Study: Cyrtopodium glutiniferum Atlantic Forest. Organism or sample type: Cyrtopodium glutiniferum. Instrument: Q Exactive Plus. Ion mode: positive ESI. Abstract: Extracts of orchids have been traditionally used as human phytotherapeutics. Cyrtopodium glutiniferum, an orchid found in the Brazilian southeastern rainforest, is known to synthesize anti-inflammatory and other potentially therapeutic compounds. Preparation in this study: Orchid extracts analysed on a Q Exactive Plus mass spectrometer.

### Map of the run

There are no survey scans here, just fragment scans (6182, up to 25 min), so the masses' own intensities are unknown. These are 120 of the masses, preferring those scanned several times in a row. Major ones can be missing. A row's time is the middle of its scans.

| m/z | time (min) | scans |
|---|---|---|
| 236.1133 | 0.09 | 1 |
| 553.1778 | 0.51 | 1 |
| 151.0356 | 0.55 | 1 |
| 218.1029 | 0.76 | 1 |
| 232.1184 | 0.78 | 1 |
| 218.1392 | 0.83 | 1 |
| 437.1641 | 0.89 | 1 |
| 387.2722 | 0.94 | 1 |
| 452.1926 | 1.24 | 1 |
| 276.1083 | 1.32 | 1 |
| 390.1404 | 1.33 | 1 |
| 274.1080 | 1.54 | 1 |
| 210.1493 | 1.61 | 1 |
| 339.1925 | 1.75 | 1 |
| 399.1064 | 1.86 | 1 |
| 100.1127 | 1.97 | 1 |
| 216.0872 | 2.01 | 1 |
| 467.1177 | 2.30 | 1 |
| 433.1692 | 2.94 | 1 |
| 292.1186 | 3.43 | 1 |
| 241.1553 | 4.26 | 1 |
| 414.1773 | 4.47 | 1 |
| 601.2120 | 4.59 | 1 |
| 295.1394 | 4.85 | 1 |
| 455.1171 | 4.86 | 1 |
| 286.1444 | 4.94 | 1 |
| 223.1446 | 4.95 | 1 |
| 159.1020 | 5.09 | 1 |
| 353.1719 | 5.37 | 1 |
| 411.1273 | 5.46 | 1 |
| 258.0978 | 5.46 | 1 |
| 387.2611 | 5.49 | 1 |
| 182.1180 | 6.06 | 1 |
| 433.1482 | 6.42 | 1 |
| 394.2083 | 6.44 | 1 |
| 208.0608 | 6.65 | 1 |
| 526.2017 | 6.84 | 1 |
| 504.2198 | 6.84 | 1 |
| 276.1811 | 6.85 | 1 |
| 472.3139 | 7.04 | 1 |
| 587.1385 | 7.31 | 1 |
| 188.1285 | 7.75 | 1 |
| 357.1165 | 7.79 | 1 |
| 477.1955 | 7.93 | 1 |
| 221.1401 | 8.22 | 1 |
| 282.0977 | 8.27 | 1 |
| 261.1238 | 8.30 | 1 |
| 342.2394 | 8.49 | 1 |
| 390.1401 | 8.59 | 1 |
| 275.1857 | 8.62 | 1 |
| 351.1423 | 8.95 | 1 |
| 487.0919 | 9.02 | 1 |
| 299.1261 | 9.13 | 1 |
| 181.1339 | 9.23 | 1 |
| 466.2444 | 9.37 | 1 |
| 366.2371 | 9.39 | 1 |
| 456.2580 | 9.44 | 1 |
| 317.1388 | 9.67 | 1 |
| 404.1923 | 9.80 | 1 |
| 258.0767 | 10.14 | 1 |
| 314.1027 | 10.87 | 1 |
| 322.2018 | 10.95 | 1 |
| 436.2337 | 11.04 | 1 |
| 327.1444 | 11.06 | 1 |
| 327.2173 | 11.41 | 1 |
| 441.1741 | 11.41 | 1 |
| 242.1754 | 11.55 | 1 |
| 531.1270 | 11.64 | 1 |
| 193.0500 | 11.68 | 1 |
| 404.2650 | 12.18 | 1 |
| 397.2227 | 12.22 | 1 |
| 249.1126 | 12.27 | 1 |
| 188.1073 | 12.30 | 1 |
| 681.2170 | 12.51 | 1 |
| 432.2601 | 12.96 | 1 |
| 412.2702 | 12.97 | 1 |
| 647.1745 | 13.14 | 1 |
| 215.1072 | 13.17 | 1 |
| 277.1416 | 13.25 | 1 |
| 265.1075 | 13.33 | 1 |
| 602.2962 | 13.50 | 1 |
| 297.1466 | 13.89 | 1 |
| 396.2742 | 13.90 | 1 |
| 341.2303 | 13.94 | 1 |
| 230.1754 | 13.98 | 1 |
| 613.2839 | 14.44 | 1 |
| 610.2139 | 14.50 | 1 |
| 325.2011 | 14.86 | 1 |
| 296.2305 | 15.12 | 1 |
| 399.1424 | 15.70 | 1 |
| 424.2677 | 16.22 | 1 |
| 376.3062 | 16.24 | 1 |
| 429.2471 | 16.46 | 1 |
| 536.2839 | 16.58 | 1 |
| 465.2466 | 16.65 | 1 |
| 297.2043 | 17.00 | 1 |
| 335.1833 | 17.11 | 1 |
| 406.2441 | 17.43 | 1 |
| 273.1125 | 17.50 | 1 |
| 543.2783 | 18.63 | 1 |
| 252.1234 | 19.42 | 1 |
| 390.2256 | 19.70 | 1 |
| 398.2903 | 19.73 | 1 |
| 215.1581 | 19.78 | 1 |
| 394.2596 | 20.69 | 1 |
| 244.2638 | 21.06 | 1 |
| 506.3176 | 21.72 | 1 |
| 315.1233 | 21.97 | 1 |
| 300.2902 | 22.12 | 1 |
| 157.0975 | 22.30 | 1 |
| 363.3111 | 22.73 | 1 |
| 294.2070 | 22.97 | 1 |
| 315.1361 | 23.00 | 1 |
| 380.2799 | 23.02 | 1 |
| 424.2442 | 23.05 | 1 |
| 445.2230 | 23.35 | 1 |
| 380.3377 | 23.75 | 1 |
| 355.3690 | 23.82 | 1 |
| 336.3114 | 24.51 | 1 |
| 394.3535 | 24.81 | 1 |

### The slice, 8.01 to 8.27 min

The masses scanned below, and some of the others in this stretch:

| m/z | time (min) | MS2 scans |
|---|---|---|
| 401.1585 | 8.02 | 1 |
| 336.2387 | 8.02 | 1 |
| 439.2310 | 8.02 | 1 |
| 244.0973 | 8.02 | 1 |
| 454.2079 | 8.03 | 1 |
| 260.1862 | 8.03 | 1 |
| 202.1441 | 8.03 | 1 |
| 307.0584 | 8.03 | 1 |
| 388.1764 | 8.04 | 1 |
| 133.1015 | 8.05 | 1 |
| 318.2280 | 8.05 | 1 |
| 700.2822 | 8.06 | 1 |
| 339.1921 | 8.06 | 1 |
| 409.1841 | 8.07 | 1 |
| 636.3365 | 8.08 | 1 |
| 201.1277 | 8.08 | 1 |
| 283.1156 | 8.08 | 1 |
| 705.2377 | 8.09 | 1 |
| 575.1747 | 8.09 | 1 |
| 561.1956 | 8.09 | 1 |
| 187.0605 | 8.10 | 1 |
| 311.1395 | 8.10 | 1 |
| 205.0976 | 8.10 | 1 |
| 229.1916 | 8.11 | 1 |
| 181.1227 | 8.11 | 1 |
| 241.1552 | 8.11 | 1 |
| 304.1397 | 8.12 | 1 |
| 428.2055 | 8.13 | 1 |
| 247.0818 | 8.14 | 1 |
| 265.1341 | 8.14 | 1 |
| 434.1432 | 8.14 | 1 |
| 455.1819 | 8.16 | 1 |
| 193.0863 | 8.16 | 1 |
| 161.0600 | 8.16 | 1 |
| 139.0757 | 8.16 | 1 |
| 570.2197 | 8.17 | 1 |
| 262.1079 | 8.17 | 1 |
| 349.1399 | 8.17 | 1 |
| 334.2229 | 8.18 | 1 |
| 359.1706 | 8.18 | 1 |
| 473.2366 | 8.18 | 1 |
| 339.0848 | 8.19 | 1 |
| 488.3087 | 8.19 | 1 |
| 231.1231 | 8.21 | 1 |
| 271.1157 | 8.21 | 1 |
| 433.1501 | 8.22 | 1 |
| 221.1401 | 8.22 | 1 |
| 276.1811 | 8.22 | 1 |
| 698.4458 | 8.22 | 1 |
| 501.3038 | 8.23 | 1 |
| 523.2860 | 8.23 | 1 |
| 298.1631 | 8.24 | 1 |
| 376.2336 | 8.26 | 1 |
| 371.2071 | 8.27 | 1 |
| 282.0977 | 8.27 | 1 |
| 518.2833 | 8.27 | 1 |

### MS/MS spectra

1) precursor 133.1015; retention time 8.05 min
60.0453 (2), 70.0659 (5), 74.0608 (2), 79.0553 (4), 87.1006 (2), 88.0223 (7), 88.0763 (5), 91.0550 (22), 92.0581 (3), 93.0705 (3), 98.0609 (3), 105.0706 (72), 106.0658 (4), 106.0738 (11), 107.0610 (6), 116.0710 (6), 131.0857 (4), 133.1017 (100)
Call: Composition C10H13+; not identified further. This scan alone may not settle the call.
Peak formulas, by exact mass: 133.1017 C10H13+ (precursor) | 105.0706 C8H9+ | 93.0705 C7H9+ | 91.0550 C7H7+ | 79.0553 C6H7+

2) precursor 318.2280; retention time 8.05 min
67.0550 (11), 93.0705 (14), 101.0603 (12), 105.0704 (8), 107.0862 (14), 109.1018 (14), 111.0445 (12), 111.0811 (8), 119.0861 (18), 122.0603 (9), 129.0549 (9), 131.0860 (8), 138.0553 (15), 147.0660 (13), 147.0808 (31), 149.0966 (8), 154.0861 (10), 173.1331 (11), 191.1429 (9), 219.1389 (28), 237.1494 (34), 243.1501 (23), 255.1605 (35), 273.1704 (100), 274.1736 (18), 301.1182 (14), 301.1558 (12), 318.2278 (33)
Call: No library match. Ranked ion formulas (unconfirmed): C16H32NO5+, score 0.67. If C16H32NO5+: peaks explained: 273.1704 C14H25O5+, 255.1605 C14H23O4+, 237.1494 C14H21O3+, 219.1389 C14H19O2+, 173.1331 C13H17+, 154.0861 C8H12NO2+, 149.0966 C10H13O+, 147.0808 C10H11O+, 147.0660 C6H11O4+, 138.0553 C7H8NO2+, 131.0860 C10H11+, 129.0549 C6H9O3+, 122.0603 C7H8NO+, 119.0861 C9H11+, 111.0811 C7H11O+, 111.0445 C6H7O2+, 109.1018 C8H13+, 107.0862 C8H11+, 105.0704 C8H9+, 101.0603 C5H9O2+, 93.0705 C7H9+, 67.0550 C5H7+. Losses from the precursor: C2H7N to 273.1704.

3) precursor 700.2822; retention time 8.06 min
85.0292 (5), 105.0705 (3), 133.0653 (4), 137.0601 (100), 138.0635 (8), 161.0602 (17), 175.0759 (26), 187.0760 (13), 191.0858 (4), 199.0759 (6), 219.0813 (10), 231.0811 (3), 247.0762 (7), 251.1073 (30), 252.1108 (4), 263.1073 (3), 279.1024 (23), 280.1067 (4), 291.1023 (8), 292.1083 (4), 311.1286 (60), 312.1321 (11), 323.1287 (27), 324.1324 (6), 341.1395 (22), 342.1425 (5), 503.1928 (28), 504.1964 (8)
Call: Tentatively COc1cc(C2Oc3c(OC)cc(C=CCOC4OC(CO)C(O)C(O)C4O)cc3C2CO)ccc1OC1OC(CO)C(O)C(O)C1O or a related isomer (C32H42O16, [M+NH4]+). Likely class: 2-arylbenzofuran flavonoids.
Peak formulas, by exact mass: 503.1928 C26H31O10+ | 341.1395 C20H21O5+ | 323.1287 C20H19O4+ | 311.1286 C19H19O4+ | 291.1023 C19H15O3+ | 279.1024 C18H15O3+ | 251.1073 C17H15O2+ | 247.0762 C17H11O2+ | 219.0813 C16H11O+ | 199.0759 C13H11O2+ | 187.0760 C12H11O2+ | 175.0759 C11H11O2+ | 161.0602 C10H9O2+ | 137.0601 C8H9O2+ | 85.0292 C4H5O2+

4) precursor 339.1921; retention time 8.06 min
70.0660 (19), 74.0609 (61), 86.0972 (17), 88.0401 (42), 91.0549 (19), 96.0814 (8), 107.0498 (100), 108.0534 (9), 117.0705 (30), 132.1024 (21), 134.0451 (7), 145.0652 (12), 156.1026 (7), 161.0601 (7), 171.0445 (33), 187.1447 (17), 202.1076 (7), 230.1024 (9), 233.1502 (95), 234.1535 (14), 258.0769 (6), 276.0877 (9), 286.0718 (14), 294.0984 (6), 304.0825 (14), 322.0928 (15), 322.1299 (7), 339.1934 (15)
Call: Likely formula C17H26N2O5 ([M+H]+, ion C17H27N2O5+). Likely class: Carboxylic acids and derivatives.
Peak formulas, by exact mass: 339.1934 C17H27N2O5+ (precursor) | 233.1502 C10H21N2O4+ | 202.1076 C9H16NO4+ | 187.1447 C9H19N2O2+ | 171.0445 C11H7O2+ | 161.0601 C10H9O2+ | 156.1026 C8H14NO2+ | 145.0652 C10H9O+ | 134.0451 C4H8NO4+ | 132.1024 C6H14NO2+ | 117.0705 C9H9+ | 107.0498 C7H7O+ | 96.0814 C6H10N+ | 91.0549 C7H7+ | 88.0401 C3H6NO2+ | 86.0972 C5H12N+ | 74.0609 C3H8NO+ | 70.0660 C4H8N+

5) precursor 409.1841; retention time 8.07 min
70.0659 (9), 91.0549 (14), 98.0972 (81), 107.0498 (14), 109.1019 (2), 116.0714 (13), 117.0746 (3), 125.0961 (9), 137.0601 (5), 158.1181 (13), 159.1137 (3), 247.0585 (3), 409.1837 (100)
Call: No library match. No formula scored well. By mass alone: 158.1181 C8H16NO2+, 116.0714 C5H10NO2+, 107.0498 C7H7O+, 98.0972 C6H12N+, 91.0549 C7H7+, 70.0659 C4H8N+. Commonly read as 91.0549 (benzyl or tropylium), though other structures fit.

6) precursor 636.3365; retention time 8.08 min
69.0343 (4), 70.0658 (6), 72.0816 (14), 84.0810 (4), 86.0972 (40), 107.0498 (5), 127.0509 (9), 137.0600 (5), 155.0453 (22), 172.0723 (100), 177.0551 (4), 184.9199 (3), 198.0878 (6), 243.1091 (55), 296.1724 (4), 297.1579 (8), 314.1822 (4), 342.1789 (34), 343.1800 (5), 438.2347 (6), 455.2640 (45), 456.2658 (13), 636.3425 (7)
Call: Best ion formula, uncertain: C29H46N7O9+.
Peak formulas, by exact mass: 636.3425 C29H46N7O9+ (precursor) | 455.2640 C20H35N6O6+ | 342.1789 C14H24N5O5+ | 314.1822 C12H28NO8+ | 297.1579 C13H21N4O4+ | 243.1091 C8H19O8+ | 198.0878 C8H12N3O3+ | 172.0723 C6H10N3O3+ | 155.0453 C6H7N2O3+ | 137.0600 C8H9O2+ | 127.0509 C5H7N2O2+ | 107.0498 C7H7O+ | 86.0972 C5H12N+ | 72.0816 C4H10N+ | 70.0658 C4H8N+

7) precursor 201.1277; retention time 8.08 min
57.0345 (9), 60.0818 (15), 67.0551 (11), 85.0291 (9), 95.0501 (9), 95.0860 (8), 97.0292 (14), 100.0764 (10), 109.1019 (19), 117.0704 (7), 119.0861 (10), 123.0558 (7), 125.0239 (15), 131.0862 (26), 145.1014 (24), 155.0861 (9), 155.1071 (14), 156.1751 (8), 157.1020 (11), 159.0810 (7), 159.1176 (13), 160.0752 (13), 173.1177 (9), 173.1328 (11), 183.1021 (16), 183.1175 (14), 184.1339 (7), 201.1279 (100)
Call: Best ion formula, uncertain: C14H17O+.
Peak formulas, by exact mass: 201.1279 C14H17O+ (precursor) | 183.1175 C14H15+ | 173.1328 C13H17+ | 159.1176 C12H15+ | 159.0810 C11H11O+ | 157.1020 C12H13+ | 155.0861 C12H11+ | 145.1014 C11H13+ | 131.0862 C10H11+ | 119.0861 C9H11+ | 117.0704 C9H9+ | 109.1019 C8H13+ | 95.0860 C7H11+ | 95.0501 C6H7O+ | 67.0551 C5H7+ | 57.0345 C3H5O+

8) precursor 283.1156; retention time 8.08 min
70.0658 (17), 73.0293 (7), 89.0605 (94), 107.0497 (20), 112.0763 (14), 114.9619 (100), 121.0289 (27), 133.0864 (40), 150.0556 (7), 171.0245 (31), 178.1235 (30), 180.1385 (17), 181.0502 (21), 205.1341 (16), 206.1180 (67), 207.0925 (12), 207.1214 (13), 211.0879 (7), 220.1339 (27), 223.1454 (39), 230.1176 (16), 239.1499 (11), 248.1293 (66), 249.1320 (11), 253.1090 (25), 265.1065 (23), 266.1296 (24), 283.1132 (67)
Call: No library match. No formula scored well. Losses from the precursor: H2O to 265.1065. By mass alone: 133.0864 C6H13O3+, 112.0763 C6H10NO+, 107.0497 C7H7O+, 89.0605 C4H9O2+, 73.0293 C3H5O2+, 70.0658 C4H8N+. Commonly read as 133.0864 (polyethylene glycol unit), 89.0605 (polyethylene glycol unit), 70.0658 (proline immonium), though other structures fit.

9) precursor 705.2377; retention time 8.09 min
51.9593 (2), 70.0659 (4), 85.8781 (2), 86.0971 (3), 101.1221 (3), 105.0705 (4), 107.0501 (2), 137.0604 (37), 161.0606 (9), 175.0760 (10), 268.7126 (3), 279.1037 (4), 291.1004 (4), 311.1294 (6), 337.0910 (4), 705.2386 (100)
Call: Elutes with scan 3, and together they fit one molecule, C32H42O16, as [M+NH4]+ there and [M+Na]+ here. Without that clue: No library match. No formula scored well. By mass alone: 137.0604 C8H9O2+, 107.0501 C7H7O+, 105.0705 C8H9+, 86.0971 C5H12N+, 70.0659 C4H8N+.

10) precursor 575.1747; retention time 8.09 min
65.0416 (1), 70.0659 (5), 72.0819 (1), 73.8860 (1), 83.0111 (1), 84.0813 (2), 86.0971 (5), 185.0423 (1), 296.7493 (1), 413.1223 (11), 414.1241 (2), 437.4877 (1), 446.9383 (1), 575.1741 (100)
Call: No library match. No formula scored well. Losses from the precursor: C6H10O5 to 413.1223. By mass alone: 86.0971 C5H12N+, 84.0813 C5H10N+, 70.0659 C4H8N+. Commonly read as 86.0971 (leucine or isoleucine immonium), 70.0659 (proline immonium), though other structures fit.

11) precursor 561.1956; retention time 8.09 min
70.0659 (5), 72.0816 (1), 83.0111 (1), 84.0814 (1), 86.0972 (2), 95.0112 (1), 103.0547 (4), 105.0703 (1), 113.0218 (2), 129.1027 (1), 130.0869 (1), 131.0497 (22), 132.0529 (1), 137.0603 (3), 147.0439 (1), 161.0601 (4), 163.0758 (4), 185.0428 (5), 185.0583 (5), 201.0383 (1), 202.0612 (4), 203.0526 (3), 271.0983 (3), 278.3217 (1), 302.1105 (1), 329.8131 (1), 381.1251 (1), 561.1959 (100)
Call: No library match. No formula scored well. By mass alone: 105.0703 C8H9+, 103.0547 C8H7+, 86.0972 C5H12N+, 84.0814 C5H10N+, 72.0816 C4H10N+, 70.0659 C4H8N+. Commonly read as 70.0659 (proline immonium), though other structures fit.

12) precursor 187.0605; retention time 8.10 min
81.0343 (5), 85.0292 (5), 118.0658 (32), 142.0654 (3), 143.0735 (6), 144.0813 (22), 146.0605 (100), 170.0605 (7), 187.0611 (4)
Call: Composition C8H11O5+; not identified further. This scan alone may not settle the call. Some main peaks are unassigned, so the spectrum may be mixed.

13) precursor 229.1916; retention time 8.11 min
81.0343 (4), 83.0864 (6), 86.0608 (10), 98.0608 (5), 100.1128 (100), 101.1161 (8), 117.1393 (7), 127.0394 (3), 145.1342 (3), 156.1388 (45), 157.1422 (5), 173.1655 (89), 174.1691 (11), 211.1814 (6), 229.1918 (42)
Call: [M+H]+ of C12H24N2O2, probably N-[6-(propanoylamino)hexyl]propanamide, CCC(=O)NCCCCCCNC(=O)CC. Likely class: Carboxylic acids and derivatives.
Peak formulas, by exact mass: 229.1918 C12H25N2O2+ (precursor) | 211.1814 C12H23N2O+ | 173.1655 C9H21N2O+ (piece *NCCCCCCNC(=O)CC) | 156.1388 C9H18NO+ (piece *CCCCCCNC(=O)CC) | 117.1393 C6H17N2+ | 100.1128 C6H14N+ | 98.0608 C5H8NO+ | 86.0608 C4H8NO+ (piece *CNC(=O)CC) | 83.0864 C6H11+
Candidates for C12H24N2O2 [M+H]+, with the chance of each: N-[6-(propanoylamino)hexyl]propanamide, CCC(=O)NCCCCCCNC(=O)CC 72% | something else 28%

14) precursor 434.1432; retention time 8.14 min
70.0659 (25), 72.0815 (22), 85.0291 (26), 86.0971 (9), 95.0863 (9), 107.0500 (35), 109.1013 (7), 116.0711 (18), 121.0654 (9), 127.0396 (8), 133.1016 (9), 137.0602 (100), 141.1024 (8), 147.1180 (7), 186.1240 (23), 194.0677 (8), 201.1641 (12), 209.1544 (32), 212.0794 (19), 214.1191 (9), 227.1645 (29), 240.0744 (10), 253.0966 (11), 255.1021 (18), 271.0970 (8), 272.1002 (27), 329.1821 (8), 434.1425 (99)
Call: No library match. No formula scored well. By mass alone: 147.1180 C11H15+, 133.1016 C10H13+, 127.0396 C6H7O3+, 121.0654 C8H9O+, 116.0711 C5H10NO2+, 109.1013 C8H13+, 107.0500 C7H7O+, 95.0863 C7H11+, 86.0971 C5H12N+, 85.0291 C4H5O2+, 72.0815 C4H10N+, 70.0659 C4H8N+. Commonly read as 70.0659 (proline immonium), though other structures fit.

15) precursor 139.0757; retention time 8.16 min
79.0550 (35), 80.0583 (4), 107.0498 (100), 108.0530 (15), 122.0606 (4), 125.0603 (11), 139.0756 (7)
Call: Likely formula C8H10O2 ([M+H]+, ion C8H11O2+).
Peak formulas, by exact mass: 139.0756 C8H11O2+ (precursor) | 125.0603 C7H9O2+ | 107.0498 C7H7O+ | 79.0550 C6H7+
Candidates for C8H10O2 [M+H]+, with the chance of each: Creosol, COc1cc(C)ccc1O 40% | 2-Methoxy-5-methylphenol, COc1ccc(C)cc1O 9% | 2-methoxy-6-methylphenol, COc1cccc(C)c1O 4% | 6-methoxy-5-methylcyclohexa-2,4-dien-1-one, COC1C(=O)C=CC=C1C 4% | something else 43%

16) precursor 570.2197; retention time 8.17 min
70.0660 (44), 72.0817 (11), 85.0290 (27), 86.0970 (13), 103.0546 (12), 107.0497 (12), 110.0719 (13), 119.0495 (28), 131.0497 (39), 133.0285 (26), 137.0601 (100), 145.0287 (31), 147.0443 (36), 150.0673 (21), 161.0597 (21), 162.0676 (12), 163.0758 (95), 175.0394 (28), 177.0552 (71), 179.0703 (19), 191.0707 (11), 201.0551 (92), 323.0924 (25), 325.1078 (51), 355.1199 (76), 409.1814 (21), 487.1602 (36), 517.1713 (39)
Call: Composition C26H36NO13+; not identified further.
Peak formulas, by exact mass: 201.0551 C12H9O3+ | 191.0707 C11H11O3+ | 179.0703 C10H11O3+ | 177.0552 C10H9O3+ | 175.0394 C10H7O3+ | 163.0758 C10H11O2+ | 162.0676 C10H10O2+• | 161.0597 C10H9O2+ | 147.0443 C9H7O2+ | 145.0287 C9H5O2+ | 137.0601 C8H9O2+ | 133.0285 C8H5O2+ | 131.0497 C9H7O+ | 119.0495 C8H7O+ | 107.0497 C7H7O+ | 103.0546 C8H7+ | 85.0290 C4H5O2+

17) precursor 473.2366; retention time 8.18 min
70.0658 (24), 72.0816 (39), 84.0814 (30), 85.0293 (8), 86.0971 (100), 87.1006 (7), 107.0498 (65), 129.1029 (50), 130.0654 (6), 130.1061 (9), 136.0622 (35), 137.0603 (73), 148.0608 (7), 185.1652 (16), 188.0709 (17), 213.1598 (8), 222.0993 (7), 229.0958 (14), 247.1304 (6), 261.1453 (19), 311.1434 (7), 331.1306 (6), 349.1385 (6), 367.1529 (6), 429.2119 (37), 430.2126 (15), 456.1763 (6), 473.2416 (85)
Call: Best ion formula, uncertain: C19H33N6O8+. This spectrum alone may not be enough to confirm it.
Peak formulas, by exact mass: 473.2416 C19H33N6O8+ (precursor) | 429.2119 C17H29N6O7+ | 367.1529 C17H23N2O7+ | 331.1306 C17H19N2O5+ | 261.1453 C11H21N2O5+ | 247.1304 C10H19N2O5+ | 229.0958 C10H15NO5+• | 188.0709 C11H10NO2+ | 185.1652 C10H21N2O+ | 148.0608 C5H10NO4+ | 137.0603 C8H9O2+ | 136.0622 C5H6N5+ | 130.0654 C9H8N+ | 129.1029 C6H13N2O+ | 107.0498 C7H7O+ | 86.0971 C5H12N+ | 85.0293 C4H5O2+ | 84.0814 C5H10N+ | 72.0816 C4H10N+ | 70.0658 C4H8N+

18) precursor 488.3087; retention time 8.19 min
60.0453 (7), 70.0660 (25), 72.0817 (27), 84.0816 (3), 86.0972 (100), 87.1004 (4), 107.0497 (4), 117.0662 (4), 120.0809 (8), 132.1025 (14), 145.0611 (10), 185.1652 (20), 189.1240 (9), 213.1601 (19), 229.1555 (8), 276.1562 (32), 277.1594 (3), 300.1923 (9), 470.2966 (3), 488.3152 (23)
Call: Likely formula C22H41N5O7 ([M+H]+, ion C22H42N5O7+). Likely class: Polypeptides.
Peak formulas, by exact mass: 488.3152 C22H42N5O7+ (precursor) | 276.1562 C11H22N3O5+ | 229.1555 C11H21N2O3+ | 213.1601 C11H21N2O2+ | 189.1240 C8H17N2O3+ | 185.1652 C10H21N2O+ | 145.0611 C5H9N2O3+ | 132.1025 C6H14NO2+ | 120.0809 C8H10N+ | 86.0972 C5H12N+ | 72.0817 C4H10N+ | 70.0660 C4H8N+ | 60.0453 C2H6NO+

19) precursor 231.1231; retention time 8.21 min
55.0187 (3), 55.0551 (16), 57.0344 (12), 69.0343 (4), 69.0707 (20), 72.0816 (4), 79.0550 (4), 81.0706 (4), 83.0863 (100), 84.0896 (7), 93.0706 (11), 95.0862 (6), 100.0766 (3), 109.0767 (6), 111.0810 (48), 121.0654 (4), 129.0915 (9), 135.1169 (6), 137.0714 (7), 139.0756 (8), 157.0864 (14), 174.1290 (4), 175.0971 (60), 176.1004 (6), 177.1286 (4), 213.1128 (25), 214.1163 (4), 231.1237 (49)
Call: Likely formula C11H18O5 ([M+H]+, ion C11H19O5+).
Peak formulas, by exact mass: 231.1237 C11H19O5+ (precursor) | 213.1128 C11H17O4+ | 175.0971 C8H15O4+ | 157.0864 C8H13O3+ | 139.0756 C8H11O2+ | 135.1169 C10H15+ | 129.0915 C7H13O2+ | 121.0654 C8H9O+ | 111.0810 C7H11O+ | 95.0862 C7H11+ | 93.0706 C7H9+ | 83.0863 C6H11+ | 81.0706 C6H9+ | 69.0707 C5H9+ | 69.0343 C4H5O+ | 57.0344 C3H5O+ | 55.0551 C4H7+
Candidates for C11H18O5 [M+H]+, with the chance of each: 8-(oxiran-2-ylmethoxy)-8-oxooctanoic acid, O=C(O)CCCCCCC(=O)OCC1CO1 29% | something else 71%

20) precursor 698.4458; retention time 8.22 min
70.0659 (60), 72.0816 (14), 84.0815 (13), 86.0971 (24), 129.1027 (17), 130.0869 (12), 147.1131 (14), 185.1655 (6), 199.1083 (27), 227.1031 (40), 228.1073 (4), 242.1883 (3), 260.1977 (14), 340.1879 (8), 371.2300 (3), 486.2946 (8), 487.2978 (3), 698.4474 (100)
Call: Likely formula C33H59N7O9 ([M+H]+, ion C33H60N7O9+).
Peak formulas, by exact mass: 698.4474 C33H60N7O9+ (precursor) | 486.2946 C22H40N5O7+ | 340.1879 C16H26N3O5+ | 260.1977 C12H26N3O3+ | 242.1883 C12H24N3O2+ | 227.1031 C10H15N2O4+ | 199.1083 C9H15N2O3+ | 185.1655 C10H21N2O+ | 147.1131 C6H15N2O2+ | 130.0869 C6H12NO2+ | 129.1027 C6H13N2O+ | 86.0971 C5H12N+ | 84.0815 C5H10N+ | 72.0816 C4H10N+ | 70.0659 C4H8N+

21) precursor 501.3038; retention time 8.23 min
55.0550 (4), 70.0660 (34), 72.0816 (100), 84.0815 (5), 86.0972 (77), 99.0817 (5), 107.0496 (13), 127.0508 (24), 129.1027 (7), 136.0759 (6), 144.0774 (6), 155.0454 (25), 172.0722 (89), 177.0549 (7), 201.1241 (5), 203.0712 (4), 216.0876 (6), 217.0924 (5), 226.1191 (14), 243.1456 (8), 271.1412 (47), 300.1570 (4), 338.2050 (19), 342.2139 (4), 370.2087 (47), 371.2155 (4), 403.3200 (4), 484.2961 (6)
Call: Likely formula C22H40N6O7 ([M+H]+, ion C22H41N6O7+). Likely class: Carboxylic acids and derivatives.
Peak formulas, by exact mass: 338.2050 C12H28N5O6+ | 300.1570 C13H22N3O5+ | 271.1412 C11H19N4O4+ | 243.1456 C10H19N4O3+ | 226.1191 C10H16N3O3+ | 216.0876 C9H14NO5+ | 201.1241 C9H17N2O3+ | 177.0549 C10H9O3+ | 172.0722 C6H10N3O3+ | 155.0454 C6H7N2O3+ | 144.0774 C5H10N3O2+ | 136.0759 C8H10NO+ | 129.1027 C6H13N2O+ | 127.0508 C5H7N2O2+ | 107.0496 C7H7O+ | 99.0817 C6H11O+ | 86.0972 C5H12N+ | 84.0815 C5H10N+ | 72.0816 C4H10N+ | 70.0660 C4H8N+
Candidates for C22H40N6O7 [M+H]+, with the chance of each: CC(C)CC(NC(=O)C(NC(=O)C(NC(=O)C(CC(N)=O)NC(=O)CN)C(C)C)C(C)C)C(=O)O (in silico) 8% | CCC(C)C(NC(=O)C(NC(=O)C(NC(=O)C(CC(N)=O)NC(=O)CN)C(C)C)C(C)C)C(=O)O (in silico) 4% | something else 88%

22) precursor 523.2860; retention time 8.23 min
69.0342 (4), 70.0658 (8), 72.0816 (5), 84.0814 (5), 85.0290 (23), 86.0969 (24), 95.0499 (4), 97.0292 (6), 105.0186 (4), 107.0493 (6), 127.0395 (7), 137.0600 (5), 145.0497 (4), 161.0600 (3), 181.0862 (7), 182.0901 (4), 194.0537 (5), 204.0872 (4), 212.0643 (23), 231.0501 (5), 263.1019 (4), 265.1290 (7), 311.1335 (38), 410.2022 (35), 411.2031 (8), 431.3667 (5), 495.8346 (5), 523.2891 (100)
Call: Comes out with scan 21, and together they fit one molecule, C22H40N6O7, as [M+H]+ there and [M+Na]+ here. That would make the ion C22H40N6NaO7+.
Peak formulas, by exact mass: 523.2891 C22H40N6NaO7+ (precursor) | 410.2022 C16H29N5NaO6+ | 263.1019 C11H16N2NaO4+ | 231.0501 C8H8N4NaO3+ | 181.0862 C10H13O3+ | 161.0600 C10H9O2+ | 137.0600 C8H9O2+ | 127.0395 C6H7O3+ | 107.0493 C7H7O+ | 97.0292 C5H5O2+ | 95.0499 C6H7O+ | 86.0969 C5H12N+ | 85.0290 C4H5O2+ | 84.0814 C5H10N+ | 72.0816 C4H10N+ | 70.0658 C4H8N+ | 69.0342 C4H5O+

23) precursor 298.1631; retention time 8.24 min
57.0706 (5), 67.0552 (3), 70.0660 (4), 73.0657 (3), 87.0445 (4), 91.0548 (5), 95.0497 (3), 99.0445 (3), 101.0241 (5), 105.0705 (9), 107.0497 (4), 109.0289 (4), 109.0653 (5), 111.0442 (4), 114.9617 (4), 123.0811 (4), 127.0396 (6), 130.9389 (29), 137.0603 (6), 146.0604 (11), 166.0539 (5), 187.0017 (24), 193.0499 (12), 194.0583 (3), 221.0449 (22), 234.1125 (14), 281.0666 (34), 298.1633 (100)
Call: Composition C13H25NNaO5+; not identified further. This ion alone may not settle the call. Some main peaks are unassigned, so the spectrum may be mixed.

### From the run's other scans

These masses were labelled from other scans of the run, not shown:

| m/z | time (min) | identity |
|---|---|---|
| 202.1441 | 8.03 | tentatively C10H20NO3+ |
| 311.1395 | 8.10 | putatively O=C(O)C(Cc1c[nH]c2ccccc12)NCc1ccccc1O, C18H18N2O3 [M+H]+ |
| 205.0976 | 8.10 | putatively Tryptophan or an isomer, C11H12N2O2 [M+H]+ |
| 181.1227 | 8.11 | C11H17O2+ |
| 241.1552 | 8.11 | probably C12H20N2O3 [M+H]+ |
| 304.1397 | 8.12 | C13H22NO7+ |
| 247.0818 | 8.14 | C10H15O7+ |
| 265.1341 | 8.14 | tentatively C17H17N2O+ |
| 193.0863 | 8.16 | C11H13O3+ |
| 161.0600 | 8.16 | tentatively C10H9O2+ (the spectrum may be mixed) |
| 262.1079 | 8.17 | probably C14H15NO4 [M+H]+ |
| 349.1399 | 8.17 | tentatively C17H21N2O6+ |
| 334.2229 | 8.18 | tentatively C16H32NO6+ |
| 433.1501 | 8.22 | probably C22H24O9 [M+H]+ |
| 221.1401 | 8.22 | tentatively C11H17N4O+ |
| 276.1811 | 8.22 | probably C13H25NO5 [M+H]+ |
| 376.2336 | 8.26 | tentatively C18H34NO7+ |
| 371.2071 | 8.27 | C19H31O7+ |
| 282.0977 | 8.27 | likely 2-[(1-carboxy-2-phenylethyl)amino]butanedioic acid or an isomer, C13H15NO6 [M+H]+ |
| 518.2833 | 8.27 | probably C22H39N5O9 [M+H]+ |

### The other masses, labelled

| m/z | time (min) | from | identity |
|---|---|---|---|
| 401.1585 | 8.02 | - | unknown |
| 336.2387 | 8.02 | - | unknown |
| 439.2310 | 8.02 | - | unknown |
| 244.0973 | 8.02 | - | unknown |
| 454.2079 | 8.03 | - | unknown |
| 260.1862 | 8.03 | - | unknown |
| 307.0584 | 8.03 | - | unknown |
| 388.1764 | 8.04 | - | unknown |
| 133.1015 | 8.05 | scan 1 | probably C10H13+ |
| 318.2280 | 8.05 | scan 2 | unknown |
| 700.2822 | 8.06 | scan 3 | tentatively COc1cc(C2Oc3c(OC)cc(C=CCOC4OC(CO)C(O)C(O)C4O)cc3C2CO)ccc1OC1OC(CO)C(O)C(O)C1O or an isomer, C32H42O16 [M+NH4]+ |
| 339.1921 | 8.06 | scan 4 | probably C17H26N2O5 [M+H]+ |
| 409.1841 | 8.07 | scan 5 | unknown |
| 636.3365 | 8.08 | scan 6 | tentatively C29H46N7O9+ |
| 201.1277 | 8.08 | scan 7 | tentatively C14H17O+ |
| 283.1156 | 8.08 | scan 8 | unknown |
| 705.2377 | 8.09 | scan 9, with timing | probably [M+Na]+ of the molecule that gives 700.2822 (C32H42O16) |
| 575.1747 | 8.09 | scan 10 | unknown |
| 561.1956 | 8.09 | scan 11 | unknown |
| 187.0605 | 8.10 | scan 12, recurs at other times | probably C8H11O5+ (the spectrum may be mixed) (perhaps background, or a peak's tail) |
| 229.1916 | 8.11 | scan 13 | likely N-[6-(propanoylamino)hexyl]propanamide, C12H24N2O2 [M+H]+ |
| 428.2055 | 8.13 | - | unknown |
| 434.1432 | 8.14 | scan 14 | unknown |
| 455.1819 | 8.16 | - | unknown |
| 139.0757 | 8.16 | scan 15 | probably C8H10O2 [M+H]+ |
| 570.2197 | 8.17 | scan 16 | C26H36NO13+ |
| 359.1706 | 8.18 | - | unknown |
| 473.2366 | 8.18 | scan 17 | tentatively C19H33N6O8+ |
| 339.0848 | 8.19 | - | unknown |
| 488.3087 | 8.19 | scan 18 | probably C22H41N5O7 [M+H]+ |
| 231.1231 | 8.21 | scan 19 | probably C11H18O5 [M+H]+ |
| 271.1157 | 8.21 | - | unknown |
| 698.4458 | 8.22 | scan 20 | probably C33H59N7O9 [M+H]+ |
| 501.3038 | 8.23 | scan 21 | probably C22H40N6O7 [M+H]+ |
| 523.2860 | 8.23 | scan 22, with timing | probably [M+Na]+ of the molecule that gives 501.3038 (C22H40N6O7) |
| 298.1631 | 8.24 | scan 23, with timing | probably [M+Na]+ of the molecule that gives 276.1811 (C13H25NO5) |

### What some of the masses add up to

- At 8.06 min, 2 masses probably come from one molecule, tentatively COc1cc(C2Oc3c(OC)cc(C=CCOC4OC(CO)C(O)C(O)C4O)cc3C2CO)ccc1OC1OC(CO)C(O)C(O)C1O or an isomer (C32H42O16): 700.2822 [M+NH4]+ and 705.2377 [M+Na]+.
- At 8.22 min, 2 masses probably come from one molecule, C13H25NO5: 276.1811 [M+H]+ and 298.1631 [M+Na]+.
- At 8.23 min, 2 masses probably come from one molecule, C22H40N6O7: 501.3038 [M+H]+ and 523.2860 [M+Na]+.